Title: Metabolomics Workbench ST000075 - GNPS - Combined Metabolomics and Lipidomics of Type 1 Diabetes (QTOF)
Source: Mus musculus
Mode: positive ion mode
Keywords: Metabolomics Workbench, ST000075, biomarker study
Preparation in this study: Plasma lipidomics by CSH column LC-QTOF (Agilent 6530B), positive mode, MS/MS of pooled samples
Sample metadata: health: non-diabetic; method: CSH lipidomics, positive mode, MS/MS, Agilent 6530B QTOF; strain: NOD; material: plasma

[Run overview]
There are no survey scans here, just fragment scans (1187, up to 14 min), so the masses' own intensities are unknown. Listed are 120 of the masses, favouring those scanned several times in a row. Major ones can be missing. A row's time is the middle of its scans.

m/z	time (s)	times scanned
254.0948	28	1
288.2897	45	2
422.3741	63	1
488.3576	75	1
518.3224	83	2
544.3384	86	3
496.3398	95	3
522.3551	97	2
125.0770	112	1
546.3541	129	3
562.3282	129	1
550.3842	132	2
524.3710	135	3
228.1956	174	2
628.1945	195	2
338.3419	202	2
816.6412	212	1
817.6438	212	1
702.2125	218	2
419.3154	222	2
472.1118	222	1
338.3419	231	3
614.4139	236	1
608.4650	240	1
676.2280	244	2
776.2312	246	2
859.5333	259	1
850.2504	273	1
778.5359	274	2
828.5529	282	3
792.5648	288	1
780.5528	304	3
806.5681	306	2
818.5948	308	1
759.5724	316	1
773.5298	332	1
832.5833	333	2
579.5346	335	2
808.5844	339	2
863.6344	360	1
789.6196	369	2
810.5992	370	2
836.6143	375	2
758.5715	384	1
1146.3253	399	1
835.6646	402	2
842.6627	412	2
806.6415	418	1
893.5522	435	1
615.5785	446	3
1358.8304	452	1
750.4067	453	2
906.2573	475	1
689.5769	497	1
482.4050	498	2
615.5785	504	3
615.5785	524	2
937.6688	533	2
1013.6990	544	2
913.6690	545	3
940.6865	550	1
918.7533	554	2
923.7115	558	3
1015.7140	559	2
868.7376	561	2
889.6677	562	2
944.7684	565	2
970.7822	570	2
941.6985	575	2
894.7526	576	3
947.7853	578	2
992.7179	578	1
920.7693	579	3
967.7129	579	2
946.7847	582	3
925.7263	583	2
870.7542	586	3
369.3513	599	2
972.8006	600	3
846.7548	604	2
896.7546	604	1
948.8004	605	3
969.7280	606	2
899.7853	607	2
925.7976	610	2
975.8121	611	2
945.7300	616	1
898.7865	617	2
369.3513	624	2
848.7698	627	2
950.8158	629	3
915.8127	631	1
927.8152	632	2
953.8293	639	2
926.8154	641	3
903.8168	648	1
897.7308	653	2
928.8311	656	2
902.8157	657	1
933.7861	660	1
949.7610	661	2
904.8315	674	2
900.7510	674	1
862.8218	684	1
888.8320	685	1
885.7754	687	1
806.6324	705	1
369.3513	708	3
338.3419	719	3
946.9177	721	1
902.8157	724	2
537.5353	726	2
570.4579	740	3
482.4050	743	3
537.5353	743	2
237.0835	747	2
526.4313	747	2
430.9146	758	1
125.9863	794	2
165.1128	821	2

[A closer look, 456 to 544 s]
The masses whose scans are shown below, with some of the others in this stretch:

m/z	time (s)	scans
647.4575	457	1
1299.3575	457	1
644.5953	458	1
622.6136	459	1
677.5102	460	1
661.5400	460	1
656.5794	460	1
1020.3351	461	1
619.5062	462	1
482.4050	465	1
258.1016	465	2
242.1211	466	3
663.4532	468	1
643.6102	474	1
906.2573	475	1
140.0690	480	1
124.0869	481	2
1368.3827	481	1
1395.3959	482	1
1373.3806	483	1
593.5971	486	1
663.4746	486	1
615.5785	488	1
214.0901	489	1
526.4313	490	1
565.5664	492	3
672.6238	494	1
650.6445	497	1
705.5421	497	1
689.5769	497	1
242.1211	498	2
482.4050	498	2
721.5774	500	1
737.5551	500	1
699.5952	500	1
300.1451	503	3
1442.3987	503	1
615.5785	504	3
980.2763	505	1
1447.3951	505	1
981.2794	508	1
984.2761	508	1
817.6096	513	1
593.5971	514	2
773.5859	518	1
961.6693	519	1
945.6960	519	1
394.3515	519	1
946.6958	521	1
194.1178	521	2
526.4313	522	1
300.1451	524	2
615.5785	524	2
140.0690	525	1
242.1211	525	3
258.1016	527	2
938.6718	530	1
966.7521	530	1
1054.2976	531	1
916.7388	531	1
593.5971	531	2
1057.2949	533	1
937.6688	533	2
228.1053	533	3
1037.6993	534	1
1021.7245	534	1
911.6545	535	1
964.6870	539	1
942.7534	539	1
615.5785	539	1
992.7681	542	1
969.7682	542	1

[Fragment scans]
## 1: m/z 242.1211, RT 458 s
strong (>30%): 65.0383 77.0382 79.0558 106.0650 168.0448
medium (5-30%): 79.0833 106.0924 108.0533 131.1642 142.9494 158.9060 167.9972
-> Composition C12H20NO2S+; not identified further. This scan alone may not settle the call. Some main peaks are unassigned, so the spectrum may be mixed.

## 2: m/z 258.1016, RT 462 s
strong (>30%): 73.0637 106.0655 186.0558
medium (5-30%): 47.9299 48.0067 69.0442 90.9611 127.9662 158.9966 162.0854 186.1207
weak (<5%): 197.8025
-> Small ions: 106.0655 C7H8N+, 69.0442 C3H5N2+. No confident formula. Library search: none.

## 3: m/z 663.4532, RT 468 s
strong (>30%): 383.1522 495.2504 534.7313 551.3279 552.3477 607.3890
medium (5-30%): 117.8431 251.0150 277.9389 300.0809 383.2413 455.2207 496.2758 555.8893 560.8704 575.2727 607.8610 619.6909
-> Ion formula probably C42H64O4P+. Some main peaks are unassigned, so the spectrum may be mixed.

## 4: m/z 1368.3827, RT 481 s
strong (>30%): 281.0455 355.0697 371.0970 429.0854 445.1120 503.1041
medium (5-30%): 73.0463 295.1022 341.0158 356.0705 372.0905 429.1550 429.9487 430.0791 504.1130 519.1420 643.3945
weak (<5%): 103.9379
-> Reads as siloxane background ion. (p = 0.95)

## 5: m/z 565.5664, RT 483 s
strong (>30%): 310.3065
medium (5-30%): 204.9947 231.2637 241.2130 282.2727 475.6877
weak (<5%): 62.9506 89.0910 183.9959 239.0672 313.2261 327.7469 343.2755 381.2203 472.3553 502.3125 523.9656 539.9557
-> Ion formula probably C36H73N2O2+. This scan alone may not settle the call. Some main peaks are unassigned, so the spectrum may be mixed.

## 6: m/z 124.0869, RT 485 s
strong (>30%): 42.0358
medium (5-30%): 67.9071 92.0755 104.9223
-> Ion C6H10N3+, likely [M+H]+ of C6H9N3; structure open. Some main peaks are unassigned, so the spectrum may be mixed.

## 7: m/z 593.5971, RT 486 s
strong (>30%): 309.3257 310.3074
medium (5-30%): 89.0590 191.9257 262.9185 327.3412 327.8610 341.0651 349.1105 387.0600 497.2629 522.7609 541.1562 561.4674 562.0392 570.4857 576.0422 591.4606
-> Ion C38H77N2O2+, likely [M+H]+ of C38H76N2O2; structure open.

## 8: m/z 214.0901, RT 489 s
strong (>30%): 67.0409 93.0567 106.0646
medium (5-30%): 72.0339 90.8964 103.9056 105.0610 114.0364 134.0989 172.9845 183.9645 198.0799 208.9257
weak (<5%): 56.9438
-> Ion C10H16NO2S+, likely [M+H]+ of C10H15NO2S; structure open. (p = 0.75).
Possible structures for C10H15NO2S [M+H]+ (probability):
- Cc1c(CO)c(CO)c2n1C(C)SC2: 0.16
- N-(2-methylsulfonylpropyl)aniline, CC(CNc1ccccc1)S(C)(=O)=O: 0.04
- not listed: 0.80
Annotated peaks:
- m/z 93.0567 C6H7N+•
- m/z 106.0646 C7H8N+ loss of C3H8O2S
- m/z 114.0364 C5H8NS+ loss of C5H8O2

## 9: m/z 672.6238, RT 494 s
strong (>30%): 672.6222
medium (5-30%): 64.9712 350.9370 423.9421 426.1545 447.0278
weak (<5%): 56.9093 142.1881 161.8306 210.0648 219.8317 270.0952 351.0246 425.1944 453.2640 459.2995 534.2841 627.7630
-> Ion formula probably C42H83NNaO3+. Another ion of the same compound would help confirm this.

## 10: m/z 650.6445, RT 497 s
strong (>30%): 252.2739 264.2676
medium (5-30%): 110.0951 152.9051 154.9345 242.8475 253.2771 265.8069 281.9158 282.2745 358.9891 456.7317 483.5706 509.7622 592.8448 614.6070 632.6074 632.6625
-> Probably Cer 42:1;O2, C42H83NO3, as [M+H]+.

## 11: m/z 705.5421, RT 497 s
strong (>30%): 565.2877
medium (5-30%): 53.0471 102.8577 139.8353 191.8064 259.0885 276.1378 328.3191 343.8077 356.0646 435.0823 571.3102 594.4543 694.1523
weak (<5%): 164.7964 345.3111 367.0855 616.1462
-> Ion formula probably C41H78KO6+. Another ion of the same compound would help confirm this. Some main peaks are unassigned, so the spectrum may be mixed.

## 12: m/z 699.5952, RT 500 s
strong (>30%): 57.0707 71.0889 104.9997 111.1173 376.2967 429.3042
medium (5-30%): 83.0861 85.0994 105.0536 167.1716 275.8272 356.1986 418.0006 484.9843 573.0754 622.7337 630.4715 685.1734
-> Small ions: 111.1173 C8H15+, 83.0861 C6H11+, 57.0707 C4H9+. No confident formula. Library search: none.

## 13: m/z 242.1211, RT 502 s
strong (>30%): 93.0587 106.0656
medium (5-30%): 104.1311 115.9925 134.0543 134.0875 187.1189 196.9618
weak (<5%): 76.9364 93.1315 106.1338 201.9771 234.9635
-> Ion formula probably C12H20NO2S+. (p = 0.59). Class: Benzene and substituted derivatives.
Annotated peaks:
- m/z 106.0656 C7H8N+ loss of C5H12O2S

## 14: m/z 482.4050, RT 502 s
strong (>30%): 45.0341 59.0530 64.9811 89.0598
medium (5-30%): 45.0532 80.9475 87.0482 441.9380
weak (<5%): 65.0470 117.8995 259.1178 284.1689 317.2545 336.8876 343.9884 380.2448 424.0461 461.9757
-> Small ions: 89.0598 C4H9O2+, 45.0341 C2H5O+. Possible markers: 89.0598 (polyethylene glycol unit). No confident formula. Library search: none.

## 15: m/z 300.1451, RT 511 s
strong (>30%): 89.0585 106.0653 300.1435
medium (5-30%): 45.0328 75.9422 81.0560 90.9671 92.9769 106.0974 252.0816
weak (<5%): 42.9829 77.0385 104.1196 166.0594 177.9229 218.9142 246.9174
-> Small ions: 106.0974 C3H12N3O+, 106.0653 C7H8N+, 45.0328 C2H5O+. Ranked ion formulas (unconfirmed): C15H18N5O2+ 0.14. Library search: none.

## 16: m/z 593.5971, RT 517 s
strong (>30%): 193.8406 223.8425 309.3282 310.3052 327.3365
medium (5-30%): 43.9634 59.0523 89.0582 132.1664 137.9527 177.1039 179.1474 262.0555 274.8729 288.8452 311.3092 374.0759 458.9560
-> Ion C38H77N2O2+, likely [M+H]+ of C38H76N2O2; structure open. Some main peaks are unassigned, so the spectrum may be mixed.

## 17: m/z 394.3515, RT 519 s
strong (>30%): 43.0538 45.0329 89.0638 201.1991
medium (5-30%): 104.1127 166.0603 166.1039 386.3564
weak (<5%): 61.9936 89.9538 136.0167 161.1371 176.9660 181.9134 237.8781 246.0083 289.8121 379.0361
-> Small ions: 45.0329 C2H5O+, 43.0538 C3H7+. No confident formula. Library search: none.

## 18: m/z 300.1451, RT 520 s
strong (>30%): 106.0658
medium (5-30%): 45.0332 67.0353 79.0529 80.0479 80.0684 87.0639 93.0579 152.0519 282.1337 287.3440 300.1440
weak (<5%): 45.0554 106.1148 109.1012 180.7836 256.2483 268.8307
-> Neutral losses: H2O to 282.1337. Ranked ion formulas (unconfirmed): C14H22NO6+ 0.78. If right, neutral C14H21NO6, [M+H]+. If C14H22NO6+: fragment formulas: 282.1337 C14H20NO5+, 106.0658 C7H8N+, 45.0332 C2H5O+. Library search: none.

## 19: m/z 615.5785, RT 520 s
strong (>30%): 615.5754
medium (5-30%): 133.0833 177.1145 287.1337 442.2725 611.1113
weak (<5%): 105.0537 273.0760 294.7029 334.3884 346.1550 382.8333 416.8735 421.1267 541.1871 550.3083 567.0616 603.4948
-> Ion formula probably C38H76N2NaO2+. Another ion of the same compound would help confirm this.

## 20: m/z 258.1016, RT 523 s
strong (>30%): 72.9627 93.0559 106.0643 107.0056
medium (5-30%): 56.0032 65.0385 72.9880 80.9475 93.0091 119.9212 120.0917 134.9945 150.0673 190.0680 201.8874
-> Small ions: 106.0643 C7H8N+, 65.0385 C5H5+. No confident formula. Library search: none.

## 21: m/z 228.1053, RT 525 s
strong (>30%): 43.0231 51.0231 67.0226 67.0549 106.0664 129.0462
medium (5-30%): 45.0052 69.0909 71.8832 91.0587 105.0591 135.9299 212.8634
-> Ion formula probably C11H18NO2S+. This scan alone may not settle the call.

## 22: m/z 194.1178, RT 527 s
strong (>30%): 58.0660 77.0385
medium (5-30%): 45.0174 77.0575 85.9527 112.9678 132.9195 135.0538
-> Ion formula probably C11H16NO2+. (p = 0.84).
Annotated peaks:
- m/z 58.0660 C3H8N+ loss of C8H8O2
- m/z 77.0385 C6H5+ loss of C5H11NO2

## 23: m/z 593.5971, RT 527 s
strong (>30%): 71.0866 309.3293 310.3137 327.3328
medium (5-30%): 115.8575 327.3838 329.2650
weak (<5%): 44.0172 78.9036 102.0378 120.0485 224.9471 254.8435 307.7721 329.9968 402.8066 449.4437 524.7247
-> Ion formula probably C38H77N2O2+. This scan alone may not settle the call. Some main peaks are unassigned, so the spectrum may be mixed.

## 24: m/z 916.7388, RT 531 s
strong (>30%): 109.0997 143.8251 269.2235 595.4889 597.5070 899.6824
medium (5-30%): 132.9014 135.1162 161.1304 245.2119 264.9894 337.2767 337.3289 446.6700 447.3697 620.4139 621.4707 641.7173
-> Ion formula probably C59H98NO6+.

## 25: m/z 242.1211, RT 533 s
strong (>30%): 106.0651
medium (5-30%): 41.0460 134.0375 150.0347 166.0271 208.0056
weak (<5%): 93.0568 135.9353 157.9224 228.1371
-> Ion formula probably C12H20NO2S+. This scan alone may not settle the call. (p = 0.72).
Annotated peaks:
- m/z 106.0651 C7H8N+ loss of C5H12O2S

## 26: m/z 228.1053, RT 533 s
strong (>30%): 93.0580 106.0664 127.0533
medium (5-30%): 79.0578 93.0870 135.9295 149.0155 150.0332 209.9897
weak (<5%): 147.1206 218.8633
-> Ion formula probably C11H18NO2S+. This scan alone may not settle the call. (p = 0.69).
Annotated peaks:
- m/z 93.0580 C6H7N+•
- m/z 127.0533 C10H7+

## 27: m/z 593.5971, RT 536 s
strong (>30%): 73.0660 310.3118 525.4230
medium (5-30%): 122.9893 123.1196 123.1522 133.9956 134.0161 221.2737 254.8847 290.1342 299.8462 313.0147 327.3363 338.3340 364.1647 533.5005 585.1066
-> Ion C38H77N2O2+, likely [M+H]+ of C38H76N2O2; structure open.

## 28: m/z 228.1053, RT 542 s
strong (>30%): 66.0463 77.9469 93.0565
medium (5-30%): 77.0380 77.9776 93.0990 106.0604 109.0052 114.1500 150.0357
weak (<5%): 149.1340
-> Ion formula probably C11H18NO2S+. This scan alone may not settle the call. (p = 0.69).
Annotated peaks:
- m/z 77.0380 C6H5+ loss of C5H13NO2S
- m/z 93.0565 C6H7N+•

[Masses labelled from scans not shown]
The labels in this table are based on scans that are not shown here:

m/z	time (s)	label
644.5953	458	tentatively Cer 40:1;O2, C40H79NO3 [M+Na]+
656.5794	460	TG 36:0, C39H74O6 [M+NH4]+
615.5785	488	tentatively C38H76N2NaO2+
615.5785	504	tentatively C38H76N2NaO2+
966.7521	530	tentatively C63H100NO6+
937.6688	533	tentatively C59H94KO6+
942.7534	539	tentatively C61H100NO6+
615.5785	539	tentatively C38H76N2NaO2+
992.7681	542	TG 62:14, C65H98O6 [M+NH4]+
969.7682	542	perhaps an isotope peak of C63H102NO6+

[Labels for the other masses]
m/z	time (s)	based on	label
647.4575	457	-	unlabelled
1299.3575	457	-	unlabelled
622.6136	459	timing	probably [M+H]+ of the molecule that gives 644.5953 (tentatively Cer 40:1;O2)
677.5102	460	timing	probably [M+K]+ of the molecule that gives 656.5794 (TG 36:0)
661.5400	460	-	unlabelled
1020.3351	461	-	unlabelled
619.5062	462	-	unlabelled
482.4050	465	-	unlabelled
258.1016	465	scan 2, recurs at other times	unlabelled (perhaps background, or a peak's tail)
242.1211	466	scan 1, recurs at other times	probably C12H20NO2S+ (the spectrum may be mixed) (perhaps background, or a peak's tail)
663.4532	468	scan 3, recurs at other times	tentatively C42H64O4P+ (the spectrum may be mixed) (perhaps background, or a peak's tail)
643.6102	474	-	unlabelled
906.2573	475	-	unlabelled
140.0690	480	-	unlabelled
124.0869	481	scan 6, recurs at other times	probably C6H9N3 [M+H]+ (the spectrum may be mixed) (perhaps background, or a peak's tail)
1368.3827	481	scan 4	probably a siloxane background ion
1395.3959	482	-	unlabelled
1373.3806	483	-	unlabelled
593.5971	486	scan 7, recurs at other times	probably C38H76N2O2 [M+H]+ (perhaps background, or a peak's tail)
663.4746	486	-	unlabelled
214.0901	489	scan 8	probably C10H15NO2S [M+H]+
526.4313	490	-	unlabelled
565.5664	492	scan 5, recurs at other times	tentatively C36H73N2O2+ (the spectrum may be mixed) (perhaps background, or a peak's tail)
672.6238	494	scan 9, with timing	probably [M+Na]+ of the molecule that gives 650.6445 (likely Cer 42:1;O2)
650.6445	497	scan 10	likely Cer 42:1;O2, C42H83NO3 [M+H]+
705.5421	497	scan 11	tentatively C41H78KO6+ (the spectrum may be mixed)
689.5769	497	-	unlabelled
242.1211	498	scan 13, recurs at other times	tentatively C12H20NO2S+ (perhaps background, or a peak's tail)
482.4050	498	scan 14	unlabelled
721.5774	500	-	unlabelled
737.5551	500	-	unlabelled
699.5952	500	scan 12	unlabelled
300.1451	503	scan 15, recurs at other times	unlabelled (perhaps background, or a peak's tail)
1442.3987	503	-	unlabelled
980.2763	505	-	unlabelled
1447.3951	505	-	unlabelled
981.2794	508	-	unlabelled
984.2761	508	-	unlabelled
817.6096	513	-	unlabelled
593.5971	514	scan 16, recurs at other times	probably C38H76N2O2 [M+H]+ (the spectrum may be mixed) (perhaps background, or a peak's tail)
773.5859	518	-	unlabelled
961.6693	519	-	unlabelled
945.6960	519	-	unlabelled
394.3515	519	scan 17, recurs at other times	unlabelled (perhaps background, or a peak's tail)
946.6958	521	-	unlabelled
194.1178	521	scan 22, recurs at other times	tentatively C11H16NO2+ (perhaps background, or a peak's tail)
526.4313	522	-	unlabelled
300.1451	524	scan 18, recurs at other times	unlabelled (perhaps background, or a peak's tail)
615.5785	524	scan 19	tentatively C38H76N2NaO2+
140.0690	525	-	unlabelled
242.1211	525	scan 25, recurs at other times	tentatively C12H20NO2S+ (perhaps background, or a peak's tail)
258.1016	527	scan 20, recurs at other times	unlabelled (perhaps background, or a peak's tail)
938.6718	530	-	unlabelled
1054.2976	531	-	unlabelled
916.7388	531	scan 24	tentatively C59H98NO6+
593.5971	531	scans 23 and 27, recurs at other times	probably C38H76N2O2 [M+H]+ (perhaps background, or a peak's tail)
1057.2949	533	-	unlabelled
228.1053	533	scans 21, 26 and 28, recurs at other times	tentatively C11H18NO2S+ (perhaps background, or a peak's tail)
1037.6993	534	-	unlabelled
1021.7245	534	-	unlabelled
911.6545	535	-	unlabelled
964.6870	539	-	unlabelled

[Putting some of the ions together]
- At 458 s, 2 masses probably come from one molecule, tentatively Cer 40:1;O2 (C40H79NO3): 644.5953 [M+Na]+ and 622.6136 [M+H]+.
- At 460 s, 2 masses probably come from one molecule, TG 36:0 (C39H74O6): 656.5794 [M+NH4]+ and 677.5102 [M+K]+.
- At 497 s, 2 masses probably come from one molecule, likely Cer 42:1;O2 (C42H83NO3): 650.6445 [M+H]+ and 672.6238 [M+Na]+.